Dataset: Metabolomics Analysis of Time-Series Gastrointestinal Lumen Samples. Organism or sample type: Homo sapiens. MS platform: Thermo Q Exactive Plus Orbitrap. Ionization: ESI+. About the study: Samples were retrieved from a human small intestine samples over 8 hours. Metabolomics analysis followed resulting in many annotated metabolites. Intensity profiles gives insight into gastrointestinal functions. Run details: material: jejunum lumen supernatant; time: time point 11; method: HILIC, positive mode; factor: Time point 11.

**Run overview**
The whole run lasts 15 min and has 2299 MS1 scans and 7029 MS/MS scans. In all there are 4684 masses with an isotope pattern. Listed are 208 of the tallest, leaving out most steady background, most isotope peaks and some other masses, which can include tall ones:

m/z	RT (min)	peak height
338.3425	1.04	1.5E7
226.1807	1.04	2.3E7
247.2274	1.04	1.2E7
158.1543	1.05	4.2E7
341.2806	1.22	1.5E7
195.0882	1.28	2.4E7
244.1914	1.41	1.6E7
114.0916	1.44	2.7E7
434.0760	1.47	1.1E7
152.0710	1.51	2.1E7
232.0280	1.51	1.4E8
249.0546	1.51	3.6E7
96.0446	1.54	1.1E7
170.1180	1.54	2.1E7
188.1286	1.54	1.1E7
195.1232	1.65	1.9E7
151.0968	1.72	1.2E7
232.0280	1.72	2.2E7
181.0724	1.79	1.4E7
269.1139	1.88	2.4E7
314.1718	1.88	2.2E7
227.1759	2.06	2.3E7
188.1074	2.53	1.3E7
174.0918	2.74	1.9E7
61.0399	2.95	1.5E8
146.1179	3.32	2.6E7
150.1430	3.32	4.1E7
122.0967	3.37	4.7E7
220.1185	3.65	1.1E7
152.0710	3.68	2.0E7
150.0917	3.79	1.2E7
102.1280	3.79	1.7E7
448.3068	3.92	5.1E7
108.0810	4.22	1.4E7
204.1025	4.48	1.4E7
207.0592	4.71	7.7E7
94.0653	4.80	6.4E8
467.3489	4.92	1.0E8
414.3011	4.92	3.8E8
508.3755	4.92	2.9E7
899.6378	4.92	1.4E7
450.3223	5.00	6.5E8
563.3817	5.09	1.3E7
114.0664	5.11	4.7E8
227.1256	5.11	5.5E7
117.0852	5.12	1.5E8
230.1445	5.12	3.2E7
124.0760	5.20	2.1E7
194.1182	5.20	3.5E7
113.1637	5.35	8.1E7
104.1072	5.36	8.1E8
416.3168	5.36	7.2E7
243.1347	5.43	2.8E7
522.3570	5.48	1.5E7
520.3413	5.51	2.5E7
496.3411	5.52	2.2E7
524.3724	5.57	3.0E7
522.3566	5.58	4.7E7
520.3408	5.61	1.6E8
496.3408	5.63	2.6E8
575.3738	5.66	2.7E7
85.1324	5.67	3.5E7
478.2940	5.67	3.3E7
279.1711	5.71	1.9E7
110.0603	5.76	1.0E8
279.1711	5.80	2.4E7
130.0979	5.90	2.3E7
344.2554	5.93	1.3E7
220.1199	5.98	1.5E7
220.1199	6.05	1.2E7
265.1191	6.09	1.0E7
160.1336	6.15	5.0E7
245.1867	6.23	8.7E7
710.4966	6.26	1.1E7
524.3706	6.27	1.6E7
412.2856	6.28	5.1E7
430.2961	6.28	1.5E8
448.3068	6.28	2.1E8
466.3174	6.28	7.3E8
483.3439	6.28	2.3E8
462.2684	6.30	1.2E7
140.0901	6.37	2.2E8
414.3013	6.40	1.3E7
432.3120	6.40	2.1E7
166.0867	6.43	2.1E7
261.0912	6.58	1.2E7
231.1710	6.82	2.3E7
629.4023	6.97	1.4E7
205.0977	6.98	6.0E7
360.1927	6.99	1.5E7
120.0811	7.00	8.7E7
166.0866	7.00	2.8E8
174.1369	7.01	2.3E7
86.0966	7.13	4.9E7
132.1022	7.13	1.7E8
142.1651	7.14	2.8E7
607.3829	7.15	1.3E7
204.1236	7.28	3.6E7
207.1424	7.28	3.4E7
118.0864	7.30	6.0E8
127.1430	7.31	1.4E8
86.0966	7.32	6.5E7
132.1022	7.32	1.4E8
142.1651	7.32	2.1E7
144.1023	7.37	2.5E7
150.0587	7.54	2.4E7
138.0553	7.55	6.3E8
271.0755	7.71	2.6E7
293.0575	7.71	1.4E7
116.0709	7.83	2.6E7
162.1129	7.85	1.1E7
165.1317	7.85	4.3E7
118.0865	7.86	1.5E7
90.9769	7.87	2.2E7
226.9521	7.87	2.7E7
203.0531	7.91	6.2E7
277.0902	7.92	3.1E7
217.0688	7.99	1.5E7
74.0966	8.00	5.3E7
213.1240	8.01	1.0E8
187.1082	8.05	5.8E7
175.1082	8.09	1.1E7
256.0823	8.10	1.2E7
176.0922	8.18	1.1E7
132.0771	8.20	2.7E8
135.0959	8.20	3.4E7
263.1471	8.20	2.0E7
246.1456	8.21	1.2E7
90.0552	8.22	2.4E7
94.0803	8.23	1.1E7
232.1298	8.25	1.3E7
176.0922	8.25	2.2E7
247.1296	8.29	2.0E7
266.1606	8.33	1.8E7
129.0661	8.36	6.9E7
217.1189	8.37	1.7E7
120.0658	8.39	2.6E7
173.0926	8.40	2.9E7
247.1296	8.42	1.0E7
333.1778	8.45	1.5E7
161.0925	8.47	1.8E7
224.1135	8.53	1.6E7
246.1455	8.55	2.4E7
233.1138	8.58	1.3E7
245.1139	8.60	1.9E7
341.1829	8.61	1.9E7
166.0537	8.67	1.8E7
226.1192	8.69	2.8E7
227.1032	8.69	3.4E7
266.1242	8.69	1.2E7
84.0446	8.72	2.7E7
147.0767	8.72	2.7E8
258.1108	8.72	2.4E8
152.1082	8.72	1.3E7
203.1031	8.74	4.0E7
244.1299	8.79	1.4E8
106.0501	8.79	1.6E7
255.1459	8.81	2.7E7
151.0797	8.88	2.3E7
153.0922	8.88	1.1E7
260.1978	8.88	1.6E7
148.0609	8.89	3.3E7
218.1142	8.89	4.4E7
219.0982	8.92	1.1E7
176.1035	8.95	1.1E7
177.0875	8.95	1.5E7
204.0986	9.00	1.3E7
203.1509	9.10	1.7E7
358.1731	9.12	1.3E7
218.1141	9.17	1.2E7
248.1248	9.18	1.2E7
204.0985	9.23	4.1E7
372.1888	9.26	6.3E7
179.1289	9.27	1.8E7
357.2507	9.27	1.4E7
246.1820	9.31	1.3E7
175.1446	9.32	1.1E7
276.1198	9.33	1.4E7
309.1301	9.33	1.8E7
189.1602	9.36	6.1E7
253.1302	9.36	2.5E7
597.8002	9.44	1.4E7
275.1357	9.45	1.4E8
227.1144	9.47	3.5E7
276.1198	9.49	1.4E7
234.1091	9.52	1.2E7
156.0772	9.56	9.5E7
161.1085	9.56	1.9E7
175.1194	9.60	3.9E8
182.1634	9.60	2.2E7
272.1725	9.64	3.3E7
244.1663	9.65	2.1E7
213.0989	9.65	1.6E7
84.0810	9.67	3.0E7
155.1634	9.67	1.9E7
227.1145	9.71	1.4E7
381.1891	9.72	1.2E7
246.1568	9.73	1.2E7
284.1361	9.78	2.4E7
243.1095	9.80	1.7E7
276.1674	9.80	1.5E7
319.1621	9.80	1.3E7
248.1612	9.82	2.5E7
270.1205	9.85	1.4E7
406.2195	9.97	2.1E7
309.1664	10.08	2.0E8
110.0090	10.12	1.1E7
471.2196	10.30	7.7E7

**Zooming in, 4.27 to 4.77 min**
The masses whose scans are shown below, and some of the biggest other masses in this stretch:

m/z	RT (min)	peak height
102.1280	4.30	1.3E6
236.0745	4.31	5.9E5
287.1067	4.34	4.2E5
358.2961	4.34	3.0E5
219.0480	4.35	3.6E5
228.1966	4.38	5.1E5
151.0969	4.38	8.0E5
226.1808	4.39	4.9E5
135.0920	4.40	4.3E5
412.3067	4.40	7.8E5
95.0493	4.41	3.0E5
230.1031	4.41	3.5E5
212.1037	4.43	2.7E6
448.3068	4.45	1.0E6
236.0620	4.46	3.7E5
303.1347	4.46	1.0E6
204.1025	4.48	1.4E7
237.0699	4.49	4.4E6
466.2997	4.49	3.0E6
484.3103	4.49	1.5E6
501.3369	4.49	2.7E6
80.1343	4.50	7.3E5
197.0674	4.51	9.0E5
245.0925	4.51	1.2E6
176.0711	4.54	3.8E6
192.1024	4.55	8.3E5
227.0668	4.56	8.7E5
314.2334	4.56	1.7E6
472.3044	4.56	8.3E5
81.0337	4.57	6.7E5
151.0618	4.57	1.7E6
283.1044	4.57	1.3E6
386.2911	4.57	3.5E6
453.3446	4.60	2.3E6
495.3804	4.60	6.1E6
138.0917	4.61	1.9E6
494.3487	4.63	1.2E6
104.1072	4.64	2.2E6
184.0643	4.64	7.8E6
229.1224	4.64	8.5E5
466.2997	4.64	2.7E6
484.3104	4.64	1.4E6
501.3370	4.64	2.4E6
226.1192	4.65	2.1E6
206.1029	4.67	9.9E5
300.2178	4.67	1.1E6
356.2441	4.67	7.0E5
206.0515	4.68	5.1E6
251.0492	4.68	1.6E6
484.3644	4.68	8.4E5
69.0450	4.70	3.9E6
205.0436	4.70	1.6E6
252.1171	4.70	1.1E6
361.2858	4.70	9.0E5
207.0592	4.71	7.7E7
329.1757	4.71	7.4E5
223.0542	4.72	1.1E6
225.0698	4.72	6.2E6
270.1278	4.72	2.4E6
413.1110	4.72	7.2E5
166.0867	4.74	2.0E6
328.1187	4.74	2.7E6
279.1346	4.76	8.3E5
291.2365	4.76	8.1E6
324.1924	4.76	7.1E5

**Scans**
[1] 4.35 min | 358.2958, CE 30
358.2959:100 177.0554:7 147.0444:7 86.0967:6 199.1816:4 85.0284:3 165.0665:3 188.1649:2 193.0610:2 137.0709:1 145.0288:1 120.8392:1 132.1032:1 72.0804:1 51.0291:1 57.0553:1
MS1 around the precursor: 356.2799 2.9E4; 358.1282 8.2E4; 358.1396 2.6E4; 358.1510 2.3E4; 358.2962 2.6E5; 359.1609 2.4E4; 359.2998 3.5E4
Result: By mass alone: 137.0709 C7H9N2O+, 86.0967 C5H12N+, 85.0284 C4H5O2+. Often a marker: 86.0967 (leucine or isoleucine immonium); isomers are possible.

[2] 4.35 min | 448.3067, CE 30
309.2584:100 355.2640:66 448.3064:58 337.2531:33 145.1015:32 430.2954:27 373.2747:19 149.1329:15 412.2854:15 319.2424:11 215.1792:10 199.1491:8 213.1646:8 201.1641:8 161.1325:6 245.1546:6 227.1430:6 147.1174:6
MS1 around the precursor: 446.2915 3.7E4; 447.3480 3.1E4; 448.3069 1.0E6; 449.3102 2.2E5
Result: Composition C26H42NO5+; not identified further. Likely class: Steroids and steroid derivatives.
Fragment ions:
  145.1015 C11H13+
  147.1174 C11H15+
  149.1329 C11H17+
  161.1325 C12H17+
  199.1491 C15H19+
  201.1641 C15H21+
  213.1646 C16H21+
  215.1792 C16H23+
  227.1430 C16H19O+
  245.1546 C16H21O2+
  309.2584 C23H33+
  319.2424 C24H31+
  337.2531 C24H33O+
  355.2640 C24H35O2+ (loss of C2H7NO3)
  373.2747 C24H37O3+ (loss of C2H5NO2)
  412.2854 C26H38NO3+ (loss of 2 H2O)
  430.2954 C26H40NO4+ (loss of H2O)
  448.3064 precursor

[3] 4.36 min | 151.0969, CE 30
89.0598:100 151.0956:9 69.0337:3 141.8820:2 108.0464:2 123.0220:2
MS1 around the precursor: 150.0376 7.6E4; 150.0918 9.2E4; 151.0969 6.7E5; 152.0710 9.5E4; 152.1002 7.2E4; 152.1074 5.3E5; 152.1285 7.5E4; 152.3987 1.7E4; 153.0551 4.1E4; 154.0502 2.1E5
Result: C6H15O4+; most likely C6H14O4 as [M+H]+. No structure assigned.
Chance of each structure for C6H14O4 [M+H]+:
  Triethylene glycol, OCCOCCOCCO 0.41
  not listed 0.59
Fragment ions:
  89.0598 C4H9O2+ (loss of C2H6O2)
  151.0956 precursor

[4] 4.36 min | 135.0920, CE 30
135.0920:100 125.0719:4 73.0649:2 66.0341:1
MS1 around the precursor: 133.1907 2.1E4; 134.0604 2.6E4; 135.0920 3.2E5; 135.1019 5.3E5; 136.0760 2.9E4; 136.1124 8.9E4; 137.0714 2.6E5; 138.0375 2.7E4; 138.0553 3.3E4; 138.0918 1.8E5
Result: Composition C8H11N2+; not identified further. A better scan would help confirm this. The spectrum may be mixed.

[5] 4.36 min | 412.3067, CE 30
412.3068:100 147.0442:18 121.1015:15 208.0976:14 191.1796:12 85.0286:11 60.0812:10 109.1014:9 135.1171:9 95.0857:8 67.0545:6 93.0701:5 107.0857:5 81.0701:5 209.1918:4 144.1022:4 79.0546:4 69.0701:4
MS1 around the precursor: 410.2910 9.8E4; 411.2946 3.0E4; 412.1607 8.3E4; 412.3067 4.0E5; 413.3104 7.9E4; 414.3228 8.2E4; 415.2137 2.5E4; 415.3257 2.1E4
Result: Fragments are those of a acylcarnitine. Mass fits CAR 16:2;O, C23H41NO5, as [M+H]+. The places of the oxygens and of any double bond are not determined.
Fragment ions:
  60.0812 C3H10N+
  67.0545 C5H7+
  69.0701 C5H9+
  79.0546 C6H7+
  81.0701 C6H9+
  85.0286 C4H5O2+
  93.0701 C7H9+
  95.0857 C7H11+
  107.0857 C8H11+
  109.1014 C8H13+
  121.1015 C9H13+
  135.1171 C10H15+
  144.1022 C7H14NO2+
  147.0442 C9H7O2+
  191.1796 C14H23+
  208.0976 C11H14NO3+
  412.3068 precursor

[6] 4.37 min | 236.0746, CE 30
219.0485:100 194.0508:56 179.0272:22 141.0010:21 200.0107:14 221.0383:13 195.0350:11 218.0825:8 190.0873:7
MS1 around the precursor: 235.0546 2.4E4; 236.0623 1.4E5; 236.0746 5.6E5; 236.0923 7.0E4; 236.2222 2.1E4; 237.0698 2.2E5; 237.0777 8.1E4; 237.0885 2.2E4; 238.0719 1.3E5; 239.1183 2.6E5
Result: Best structure, with high confidence: Diphenylsulfone, O=S(=O)(c1ccccc1)c1ccccc1 (C12H10O2S, [M+NH4]+).
Chance of each structure for C12H10O2S [M+NH4]+:
  Diphenylsulfone, O=S(=O)(c1ccccc1)c1ccccc1 0.97
  not listed 0.03
Fragment ions:
  141.0010 C6H5O2S+ (*S(=O)(=O)c1ccccc1)
  190.0873 C11H12NO2+ (loss of CH2S)
  195.0350 C9H9NO2S+•
  219.0485 C12H11O2S+ (loss of NH3)

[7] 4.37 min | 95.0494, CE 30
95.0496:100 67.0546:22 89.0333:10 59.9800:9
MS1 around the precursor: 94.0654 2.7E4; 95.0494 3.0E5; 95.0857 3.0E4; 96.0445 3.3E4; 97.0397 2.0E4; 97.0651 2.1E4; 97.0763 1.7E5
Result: Best ion formula, uncertain: C6H7O+.
Fragment ions:
  67.0546 C5H7+ (loss of CO)
  95.0496 precursor

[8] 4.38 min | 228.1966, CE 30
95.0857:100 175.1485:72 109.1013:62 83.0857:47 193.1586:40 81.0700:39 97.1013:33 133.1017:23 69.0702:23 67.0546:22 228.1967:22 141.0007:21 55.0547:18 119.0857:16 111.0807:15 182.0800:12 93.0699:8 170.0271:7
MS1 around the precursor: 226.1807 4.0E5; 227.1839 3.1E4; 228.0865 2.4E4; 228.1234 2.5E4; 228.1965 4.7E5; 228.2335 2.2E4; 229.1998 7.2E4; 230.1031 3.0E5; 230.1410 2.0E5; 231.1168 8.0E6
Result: Composition C13H26NO2+; not identified further.
Fragment ions:
  55.0547 C4H7+
  67.0546 C5H7+
  69.0702 C5H9+
  81.0700 C6H9+
  83.0857 C6H11+
  93.0699 C7H9+
  95.0857 C7H11+
  97.1013 C7H13+
  109.1013 C8H13+
  111.0807 C7H11O+
  119.0857 C9H11+
  133.1017 C10H13+
  175.1485 C13H19+ (loss of 2 H2O + NH3)
  193.1586 C13H21O+ (loss of H2O + NH3)
  228.1967 precursor

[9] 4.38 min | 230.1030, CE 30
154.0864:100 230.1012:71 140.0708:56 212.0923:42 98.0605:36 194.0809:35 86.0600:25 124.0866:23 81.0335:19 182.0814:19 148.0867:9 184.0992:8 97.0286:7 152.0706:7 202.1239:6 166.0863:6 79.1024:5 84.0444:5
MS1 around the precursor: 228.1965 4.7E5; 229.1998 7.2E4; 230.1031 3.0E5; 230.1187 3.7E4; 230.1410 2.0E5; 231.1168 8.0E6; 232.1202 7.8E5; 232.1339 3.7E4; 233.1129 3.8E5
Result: Composition C10H16NO5+; not identified further.
Fragment ions:
  81.0335 C5H5O+
  84.0444 C4H6NO+
  86.0600 C4H8NO+
  97.0286 C5H5O2+
  98.0605 C5H8NO+
  140.0708 C7H10NO2+ (loss of C3H6O3)
  152.0706 C8H10NO2+ (loss of C2H6O3)
  154.0864 C8H12NO2+ (loss of C2H4O3)
  166.0863 C9H12NO2+ (loss of CH2O2 + H2O)
  182.0814 C9H12NO3+ (loss of CH4O2)
  194.0809 C10H12NO3+ (loss of 2 H2O)
  212.0923 C10H14NO4+ (loss of H2O)
  230.1012 precursor

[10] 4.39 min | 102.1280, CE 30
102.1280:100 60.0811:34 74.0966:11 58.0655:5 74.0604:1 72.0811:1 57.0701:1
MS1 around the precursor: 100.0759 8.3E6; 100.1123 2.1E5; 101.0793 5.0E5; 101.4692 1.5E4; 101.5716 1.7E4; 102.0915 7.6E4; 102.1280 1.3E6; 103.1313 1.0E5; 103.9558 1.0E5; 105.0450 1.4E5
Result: Composition C6H16N+; not identified further.
Fragment ions:
  58.0655 C3H8N+ (loss of C3H8)
  60.0811 C3H10N+ (loss of C3H6)
  74.0966 C4H12N+ (loss of C2H4)
  102.1280 precursor

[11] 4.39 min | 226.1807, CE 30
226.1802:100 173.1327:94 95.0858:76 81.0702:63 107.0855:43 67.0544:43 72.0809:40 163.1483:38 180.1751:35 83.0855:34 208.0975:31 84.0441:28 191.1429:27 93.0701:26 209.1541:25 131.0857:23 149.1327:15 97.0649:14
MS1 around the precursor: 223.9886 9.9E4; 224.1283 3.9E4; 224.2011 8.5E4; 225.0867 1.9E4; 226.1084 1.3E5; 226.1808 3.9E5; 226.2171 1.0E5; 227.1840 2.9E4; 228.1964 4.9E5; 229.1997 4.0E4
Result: Composition C13H24NO2+; not identified further.
Fragment ions:
  67.0544 C5H7+
  72.0809 C4H10N+
  81.0702 C6H9+
  83.0855 C6H11+
  84.0441 C4H6NO+
  93.0701 C7H9+
  95.0858 C7H11+
  97.0649 C6H9O+
  107.0855 C8H11+
  131.0857 C10H11+
  149.1327 C11H17+ (loss of C2H7NO2)
  163.1483 C12H19+ (loss of CH5NO2)
  173.1327 C13H17+ (loss of 2 H2O + NH3)
  180.1751 C12H22N+ (loss of CH2O2)
  191.1429 C13H19O+ (loss of H2O + NH3)
  209.1541 C13H21O2+ (loss of NH3)
  226.1802 precursor

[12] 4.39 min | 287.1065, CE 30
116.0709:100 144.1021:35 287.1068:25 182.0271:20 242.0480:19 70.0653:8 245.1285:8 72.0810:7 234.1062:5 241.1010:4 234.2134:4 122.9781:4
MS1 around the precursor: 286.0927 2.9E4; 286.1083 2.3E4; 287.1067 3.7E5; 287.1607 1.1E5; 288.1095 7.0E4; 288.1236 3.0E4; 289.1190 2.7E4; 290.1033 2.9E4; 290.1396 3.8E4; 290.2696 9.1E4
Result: Formula only (level 4): C12H18N2O4S, [M+H]+.
Fragment ions:
  70.0653 C4H8N+
  72.0810 C4H10N+
  116.0709 C5H10NO2+
  144.1021 C7H14NO2+
  182.0271 C8H8NO2S+
  241.1010 C11H17N2O2S+ (loss of CH2O2)
  242.0480 C10H12NO4S+ (loss of C2H7N)
  287.1068 precursor

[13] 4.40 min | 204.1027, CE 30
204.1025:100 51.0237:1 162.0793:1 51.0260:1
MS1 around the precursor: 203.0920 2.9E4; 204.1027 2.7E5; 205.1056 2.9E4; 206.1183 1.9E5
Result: Best ion formula, uncertain: C12H14NO2+. A better scan would help confirm this.

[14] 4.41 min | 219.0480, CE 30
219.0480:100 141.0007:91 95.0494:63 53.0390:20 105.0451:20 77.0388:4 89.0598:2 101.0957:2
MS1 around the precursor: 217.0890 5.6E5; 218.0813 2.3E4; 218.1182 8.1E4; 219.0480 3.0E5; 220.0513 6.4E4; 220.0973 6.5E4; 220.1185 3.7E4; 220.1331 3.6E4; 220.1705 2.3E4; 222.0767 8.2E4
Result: Composition C12H11O2S+; not identified further.
Fragment ions:
  53.0390 C4H5+
  95.0494 C6H7O+
  141.0007 C6H5O2S+ (loss of C6H6)
  219.0480 precursor

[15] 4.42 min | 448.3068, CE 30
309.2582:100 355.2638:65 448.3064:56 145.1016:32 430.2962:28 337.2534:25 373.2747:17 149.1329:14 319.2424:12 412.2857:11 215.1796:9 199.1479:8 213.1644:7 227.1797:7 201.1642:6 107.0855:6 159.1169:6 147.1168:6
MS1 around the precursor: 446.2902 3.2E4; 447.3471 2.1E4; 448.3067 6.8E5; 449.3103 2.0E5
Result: Composition C26H42NO5+; not identified further. Likely class: Steroids and steroid derivatives.
Fragment ions:
  107.0855 C8H11+
  145.1016 C11H13+
  147.1168 C11H15+
  149.1329 C11H17+
  159.1169 C12H15+
  199.1479 C15H19+
  201.1642 C15H21+
  213.1644 C16H21+
  215.1796 C16H23+
  227.1797 C17H23+
  309.2582 C23H33+
  319.2424 C24H31+
  337.2534 C24H33O+
  355.2638 C24H35O2+ (loss of C2H7NO3)
  373.2747 C24H37O3+ (loss of C2H5NO2)
  412.2857 C26H38NO3+ (loss of 2 H2O)
  430.2962 C26H40NO4+ (loss of H2O)
  448.3064 precursor

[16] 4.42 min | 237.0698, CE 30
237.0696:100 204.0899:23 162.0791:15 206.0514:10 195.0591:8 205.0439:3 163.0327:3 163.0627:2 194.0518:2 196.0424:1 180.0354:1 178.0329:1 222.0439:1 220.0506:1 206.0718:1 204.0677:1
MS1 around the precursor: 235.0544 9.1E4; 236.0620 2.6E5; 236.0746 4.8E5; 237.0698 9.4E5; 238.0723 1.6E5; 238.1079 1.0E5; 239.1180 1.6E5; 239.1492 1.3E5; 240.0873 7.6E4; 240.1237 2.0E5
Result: C11H13N2O2S+; most likely C11H12N2O2S as [M+H]+. No structure assigned.
Fragment ions:
  162.0791 C9H10N2O+•
  163.0327 C8H7N2S+ (loss of C3H6O2)
  163.0627 C9H9NO2+•
  178.0329 C9H8NOS+ (loss of C2H5NO)
  195.0591 C9H11N2OS+ (loss of C2H2O)
  196.0424 C9H10NO2S+ (loss of C2H3N)
  204.0899 C11H12N2O2+•
  205.0439 C10H9N2OS+ (loss of CH4O)
  206.0514 C10H10N2OS+•
  237.0696 precursor

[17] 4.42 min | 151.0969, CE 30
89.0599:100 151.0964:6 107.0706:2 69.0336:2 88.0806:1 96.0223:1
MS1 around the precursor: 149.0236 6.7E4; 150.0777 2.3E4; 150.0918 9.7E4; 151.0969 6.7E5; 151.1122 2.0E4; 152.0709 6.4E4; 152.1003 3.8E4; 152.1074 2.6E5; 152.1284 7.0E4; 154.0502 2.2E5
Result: C6H15O4+; most likely C6H14O4 as [M+H]+. No structure assigned.
Chance of each structure for C6H14O4 [M+H]+:
  Triethylene glycol, OCCOCCOCCO 0.41
  3-(2-hydroxyethoxy)-3-methoxypropan-1-ol, COC(CCO)OCCO 0.03
  not listed 0.56
Fragment ions:
  89.0599 C4H9O2+ (loss of C2H6O2)
  151.0964 precursor

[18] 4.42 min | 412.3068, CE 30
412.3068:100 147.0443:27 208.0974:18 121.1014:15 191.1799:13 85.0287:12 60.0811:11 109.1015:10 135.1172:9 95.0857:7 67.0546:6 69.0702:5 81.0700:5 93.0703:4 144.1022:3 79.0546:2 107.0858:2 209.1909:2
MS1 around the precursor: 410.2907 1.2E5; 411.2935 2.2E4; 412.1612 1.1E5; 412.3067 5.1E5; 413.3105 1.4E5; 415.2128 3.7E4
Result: Fragments are those of a acylcarnitine. Mass fits CAR 16:2;O, C23H41NO5, as [M+H]+.
Fragment ions:
  60.0811 C3H10N+
  67.0546 C5H7+
  69.0702 C5H9+
  79.0546 C6H7+
  81.0700 C6H9+
  85.0287 C4H5O2+
  93.0703 C7H9+
  95.0857 C7H11+
  107.0858 C8H11+
  109.1015 C8H13+
  121.1014 C9H13+
  135.1172 C10H15+
  144.1022 C7H14NO2+
  147.0443 C9H7O2+
  191.1799 C14H23+
  208.0974 C11H14NO3+
  209.1909 C14H25O+
  412.3068 precursor

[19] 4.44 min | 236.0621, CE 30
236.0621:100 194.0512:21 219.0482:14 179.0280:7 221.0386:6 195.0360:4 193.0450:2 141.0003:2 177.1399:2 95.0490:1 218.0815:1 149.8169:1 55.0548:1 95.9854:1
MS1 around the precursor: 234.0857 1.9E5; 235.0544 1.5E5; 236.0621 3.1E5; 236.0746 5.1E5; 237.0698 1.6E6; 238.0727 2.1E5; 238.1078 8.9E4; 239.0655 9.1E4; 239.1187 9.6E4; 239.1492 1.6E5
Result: Precursor loses C2H2O to 194.0512. The spectrum may be mixed.

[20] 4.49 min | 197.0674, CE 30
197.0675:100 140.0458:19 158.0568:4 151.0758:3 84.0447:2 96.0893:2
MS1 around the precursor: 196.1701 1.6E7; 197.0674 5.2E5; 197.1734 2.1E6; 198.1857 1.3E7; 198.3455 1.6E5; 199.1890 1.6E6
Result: C7H9N4O3+; most likely C7H8N4O3 as [M+H]+. No structure assigned. The spectrum may be mixed.
Chance of each structure for C7H8N4O3 [M+H]+:
  1,7-dimethyluric acid, Cn1c(=O)[nH]c2[nH]c(=O)n(C)c2c1=O 0.28
  1,3-dimethyluric acid, Cn1c(=O)c2[nH]c(=O)[nH]c2n(C)c1=O 0.05
  not listed 0.67
Fragment ions:
  84.0447 C4H6NO+
  140.0458 C5H6N3O2+ (loss of C2H3NO)
  158.0568 C5H8N3O3+ (loss of C2HN)
  197.0675 precursor

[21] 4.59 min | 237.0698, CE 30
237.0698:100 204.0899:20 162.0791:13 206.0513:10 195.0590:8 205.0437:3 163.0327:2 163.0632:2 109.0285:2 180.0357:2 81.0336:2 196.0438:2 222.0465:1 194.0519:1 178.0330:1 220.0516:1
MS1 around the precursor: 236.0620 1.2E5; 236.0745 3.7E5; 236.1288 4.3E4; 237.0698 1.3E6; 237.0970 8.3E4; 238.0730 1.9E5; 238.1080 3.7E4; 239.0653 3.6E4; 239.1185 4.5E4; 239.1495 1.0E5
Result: C11H13N2O2S+; most likely C11H12N2O2S as [M+H]+. No structure assigned.
Fragment ions:
  81.0336 C5H5O+
  109.0285 C6H5O2+
  162.0791 C9H10N2O+•
  163.0327 C8H7N2S+ (loss of C3H6O2)
  163.0632 C9H9NO2+•
  195.0590 C9H11N2OS+ (loss of C2H2O)
  196.0438 C9H10NO2S+ (loss of C2H3N)
  204.0899 C11H12N2O2+•
  205.0437 C10H9N2OS+ (loss of CH4O)
  206.0513 C10H10N2OS+•
  237.0698 precursor

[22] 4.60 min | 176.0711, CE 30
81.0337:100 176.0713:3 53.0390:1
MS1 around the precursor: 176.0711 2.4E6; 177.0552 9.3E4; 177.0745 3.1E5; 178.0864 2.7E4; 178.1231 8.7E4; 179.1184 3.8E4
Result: Composition C10H10NO2+; not identified further.
Fragment ions:
  81.0337 C5H5O+ (loss of C5H5NO)
  176.0713 precursor

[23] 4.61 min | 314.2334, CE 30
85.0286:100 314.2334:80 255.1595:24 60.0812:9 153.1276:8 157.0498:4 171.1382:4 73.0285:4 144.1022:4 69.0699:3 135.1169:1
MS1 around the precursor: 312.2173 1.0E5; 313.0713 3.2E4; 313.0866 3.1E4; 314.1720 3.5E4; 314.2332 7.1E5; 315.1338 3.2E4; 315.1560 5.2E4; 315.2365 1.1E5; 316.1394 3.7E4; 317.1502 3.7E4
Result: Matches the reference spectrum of CAR 10:1: C17H32NO4, ion [M]+.
Fragment ions:
  60.0812 C3H10N+
  85.0286 C4H5O2+
  135.1169 C10H15+
  153.1276 C10H17O+
  255.1595 C14H23O4+ (loss of C3H9N)
  314.2334 precursor

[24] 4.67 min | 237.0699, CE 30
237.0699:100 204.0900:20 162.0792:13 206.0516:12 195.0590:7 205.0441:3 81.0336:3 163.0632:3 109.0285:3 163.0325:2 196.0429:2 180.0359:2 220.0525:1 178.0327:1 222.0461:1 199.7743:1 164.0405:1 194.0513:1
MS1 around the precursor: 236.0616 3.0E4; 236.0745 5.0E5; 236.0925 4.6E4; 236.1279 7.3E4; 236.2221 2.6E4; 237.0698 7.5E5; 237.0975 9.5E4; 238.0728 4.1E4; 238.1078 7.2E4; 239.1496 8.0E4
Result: C11H13N2O2S+; most likely C11H12N2O2S as [M+H]+. No structure assigned.
Fragment ions:
  81.0336 C5H5O+
  109.0285 C6H5O2+
  162.0792 C9H10N2O+•
  163.0325 C8H7N2S+ (loss of C3H6O2)
  163.0632 C9H9NO2+•
  178.0327 C9H8NOS+ (loss of C2H5NO)
  195.0590 C9H11N2OS+ (loss of C2H2O)
  196.0429 C9H10NO2S+ (loss of C2H3N)
  204.0900 C11H12N2O2+•
  205.0441 C10H9N2OS+ (loss of CH4O)
  206.0516 C10H10N2OS+•
  237.0699 precursor

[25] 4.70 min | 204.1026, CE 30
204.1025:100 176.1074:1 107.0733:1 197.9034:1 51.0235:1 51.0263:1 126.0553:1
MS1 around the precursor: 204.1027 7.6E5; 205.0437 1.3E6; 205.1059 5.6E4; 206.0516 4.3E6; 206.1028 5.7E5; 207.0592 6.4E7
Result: Composition C12H14NO2+; not identified further.
Fragment ions:
  51.0235 C4H3+
  107.0733 C7H9N+•
  126.0553 C6H8NO2+ (loss of C6H6)
  176.1074 C11H14NO+ (loss of CO)
  204.1025 precursor

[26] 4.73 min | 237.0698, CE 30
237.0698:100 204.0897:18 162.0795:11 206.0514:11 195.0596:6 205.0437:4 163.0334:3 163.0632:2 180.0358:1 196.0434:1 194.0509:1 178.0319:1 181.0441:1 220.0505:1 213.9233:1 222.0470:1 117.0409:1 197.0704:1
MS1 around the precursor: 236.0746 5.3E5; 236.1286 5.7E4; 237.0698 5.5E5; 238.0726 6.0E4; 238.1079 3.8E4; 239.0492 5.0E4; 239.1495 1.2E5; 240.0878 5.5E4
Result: C11H13N2O2S+; most likely C11H12N2O2S as [M+H]+. No structure assigned.
Fragment ions:
  162.0795 C9H10N2O+•
  163.0334 C8H7N2S+ (loss of C3H6O2)
  163.0632 C9H9NO2+•
  178.0319 C9H8NOS+ (loss of C2H5NO)
  181.0441 C8H9N2OS+ (loss of C3H4O)
  195.0596 C9H11N2OS+ (loss of C2H2O)
  196.0434 C9H10NO2S+ (loss of C2H3N)
  204.0897 C11H12N2O2+•
  205.0437 C10H9N2OS+ (loss of CH4O)
  206.0514 C10H10N2OS+•
  237.0698 precursor

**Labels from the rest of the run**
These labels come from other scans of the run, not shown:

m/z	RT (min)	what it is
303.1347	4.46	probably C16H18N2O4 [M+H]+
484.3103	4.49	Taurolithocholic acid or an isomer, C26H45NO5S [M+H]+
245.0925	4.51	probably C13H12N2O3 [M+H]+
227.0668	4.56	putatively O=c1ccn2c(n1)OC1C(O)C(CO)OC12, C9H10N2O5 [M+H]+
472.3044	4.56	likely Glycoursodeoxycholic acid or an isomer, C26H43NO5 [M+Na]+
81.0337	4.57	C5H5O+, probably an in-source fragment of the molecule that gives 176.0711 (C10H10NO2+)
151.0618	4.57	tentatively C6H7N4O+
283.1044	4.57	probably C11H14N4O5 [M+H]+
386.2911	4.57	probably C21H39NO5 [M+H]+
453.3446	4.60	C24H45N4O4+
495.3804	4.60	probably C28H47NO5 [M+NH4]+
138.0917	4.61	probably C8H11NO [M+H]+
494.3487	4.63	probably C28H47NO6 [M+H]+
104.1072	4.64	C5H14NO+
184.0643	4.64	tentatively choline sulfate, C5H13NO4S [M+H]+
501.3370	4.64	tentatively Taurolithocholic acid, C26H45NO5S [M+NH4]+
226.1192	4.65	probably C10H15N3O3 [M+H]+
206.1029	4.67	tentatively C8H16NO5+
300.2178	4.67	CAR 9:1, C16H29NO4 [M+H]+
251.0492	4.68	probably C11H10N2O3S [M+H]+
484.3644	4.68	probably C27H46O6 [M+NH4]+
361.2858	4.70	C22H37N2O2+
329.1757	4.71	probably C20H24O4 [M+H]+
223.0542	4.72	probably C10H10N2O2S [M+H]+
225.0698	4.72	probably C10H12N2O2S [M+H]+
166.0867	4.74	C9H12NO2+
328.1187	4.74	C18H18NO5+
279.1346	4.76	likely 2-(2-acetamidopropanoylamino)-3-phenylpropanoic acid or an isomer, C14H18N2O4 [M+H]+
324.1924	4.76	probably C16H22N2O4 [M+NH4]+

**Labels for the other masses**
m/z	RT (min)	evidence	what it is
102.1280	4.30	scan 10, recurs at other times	C6H16N+ (perhaps background, or a peak's tail)
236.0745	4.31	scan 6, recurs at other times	Diphenylsulfone, C12H10O2S [M+NH4]+, usually a lab contaminant (perhaps background, or a peak's tail)
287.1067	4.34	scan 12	probably C12H18N2O4S [M+H]+
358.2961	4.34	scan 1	not assigned
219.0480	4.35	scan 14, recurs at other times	C12H11O2S+ (perhaps background, or a peak's tail)
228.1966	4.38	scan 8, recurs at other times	C13H26NO2+ (perhaps background, or a peak's tail)
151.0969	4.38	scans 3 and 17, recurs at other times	probably C6H14O4 [M+H]+ (perhaps background, or a peak's tail)
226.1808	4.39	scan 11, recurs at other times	C13H24NO2+ (perhaps background, or a peak's tail)
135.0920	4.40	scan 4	probably C8H11N2+ (the spectrum may be mixed)
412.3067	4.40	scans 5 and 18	CAR 16:2;O, C23H41NO5 [M+H]+
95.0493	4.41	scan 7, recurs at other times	tentatively C6H7O+ (perhaps background, or a peak's tail)
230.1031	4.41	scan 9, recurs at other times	C10H16NO5+ (perhaps background, or a peak's tail)
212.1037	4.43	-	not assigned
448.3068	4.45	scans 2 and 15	C26H42NO5+
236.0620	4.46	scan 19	not assigned
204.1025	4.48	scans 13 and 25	tentatively C12H14NO2+
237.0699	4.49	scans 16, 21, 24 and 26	probably C11H12N2O2S [M+H]+
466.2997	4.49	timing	probably [M+H-H2O]+ of the molecule that gives 484.3103 (Taurolithocholic acid or an isomer)
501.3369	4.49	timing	probably [M+NH4]+ of the molecule that gives 484.3103 (Taurolithocholic acid or an isomer)
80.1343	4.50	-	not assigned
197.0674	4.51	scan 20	probably C7H8N4O3 [M+H]+ (the spectrum may be mixed)
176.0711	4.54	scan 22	C10H10NO2+
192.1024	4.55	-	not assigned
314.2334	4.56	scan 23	putatively CAR 10:1, C17H32NO4 [M]+
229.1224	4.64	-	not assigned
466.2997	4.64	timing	probably [M+H-H2O]+ of the molecule that gives 501.3370 (tentatively Taurolithocholic acid)
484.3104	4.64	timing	probably [M+H]+ of the molecule that gives 501.3370 (tentatively Taurolithocholic acid)
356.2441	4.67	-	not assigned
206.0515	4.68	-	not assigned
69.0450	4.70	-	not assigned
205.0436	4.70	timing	probably [M+H-H2O]+ of the molecule that gives 223.0542 (C10H10N2O2S)
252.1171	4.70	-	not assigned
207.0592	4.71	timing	probably [M+H-H2O]+ of the molecule that gives 225.0698 (C10H12N2O2S)
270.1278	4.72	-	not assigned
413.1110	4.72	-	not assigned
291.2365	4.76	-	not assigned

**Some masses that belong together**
- At 4.49 min, 3 masses probably come from one molecule, Taurolithocholic acid or an isomer (C26H45NO5S): 484.3103 [M+H]+, 501.3369 [M+NH4]+ and 466.2997 [M+H-H2O]+.
- At 4.64 min, 3 masses probably come from one molecule, tentatively Taurolithocholic acid (C26H45NO5S): 501.3370 [M+NH4]+, 484.3104 [M+H]+ and 466.2997 [M+H-H2O]+.
- At 4.72 min, 2 masses probably come from one molecule, C10H12N2O2S: 225.0698 [M+H]+ and 207.0592 [M+H-H2O]+.
- At 4.72 min, 2 masses probably come from one molecule, C10H10N2O2S: 223.0542 [M+H]+ and 205.0436 [M+H-H2O]+.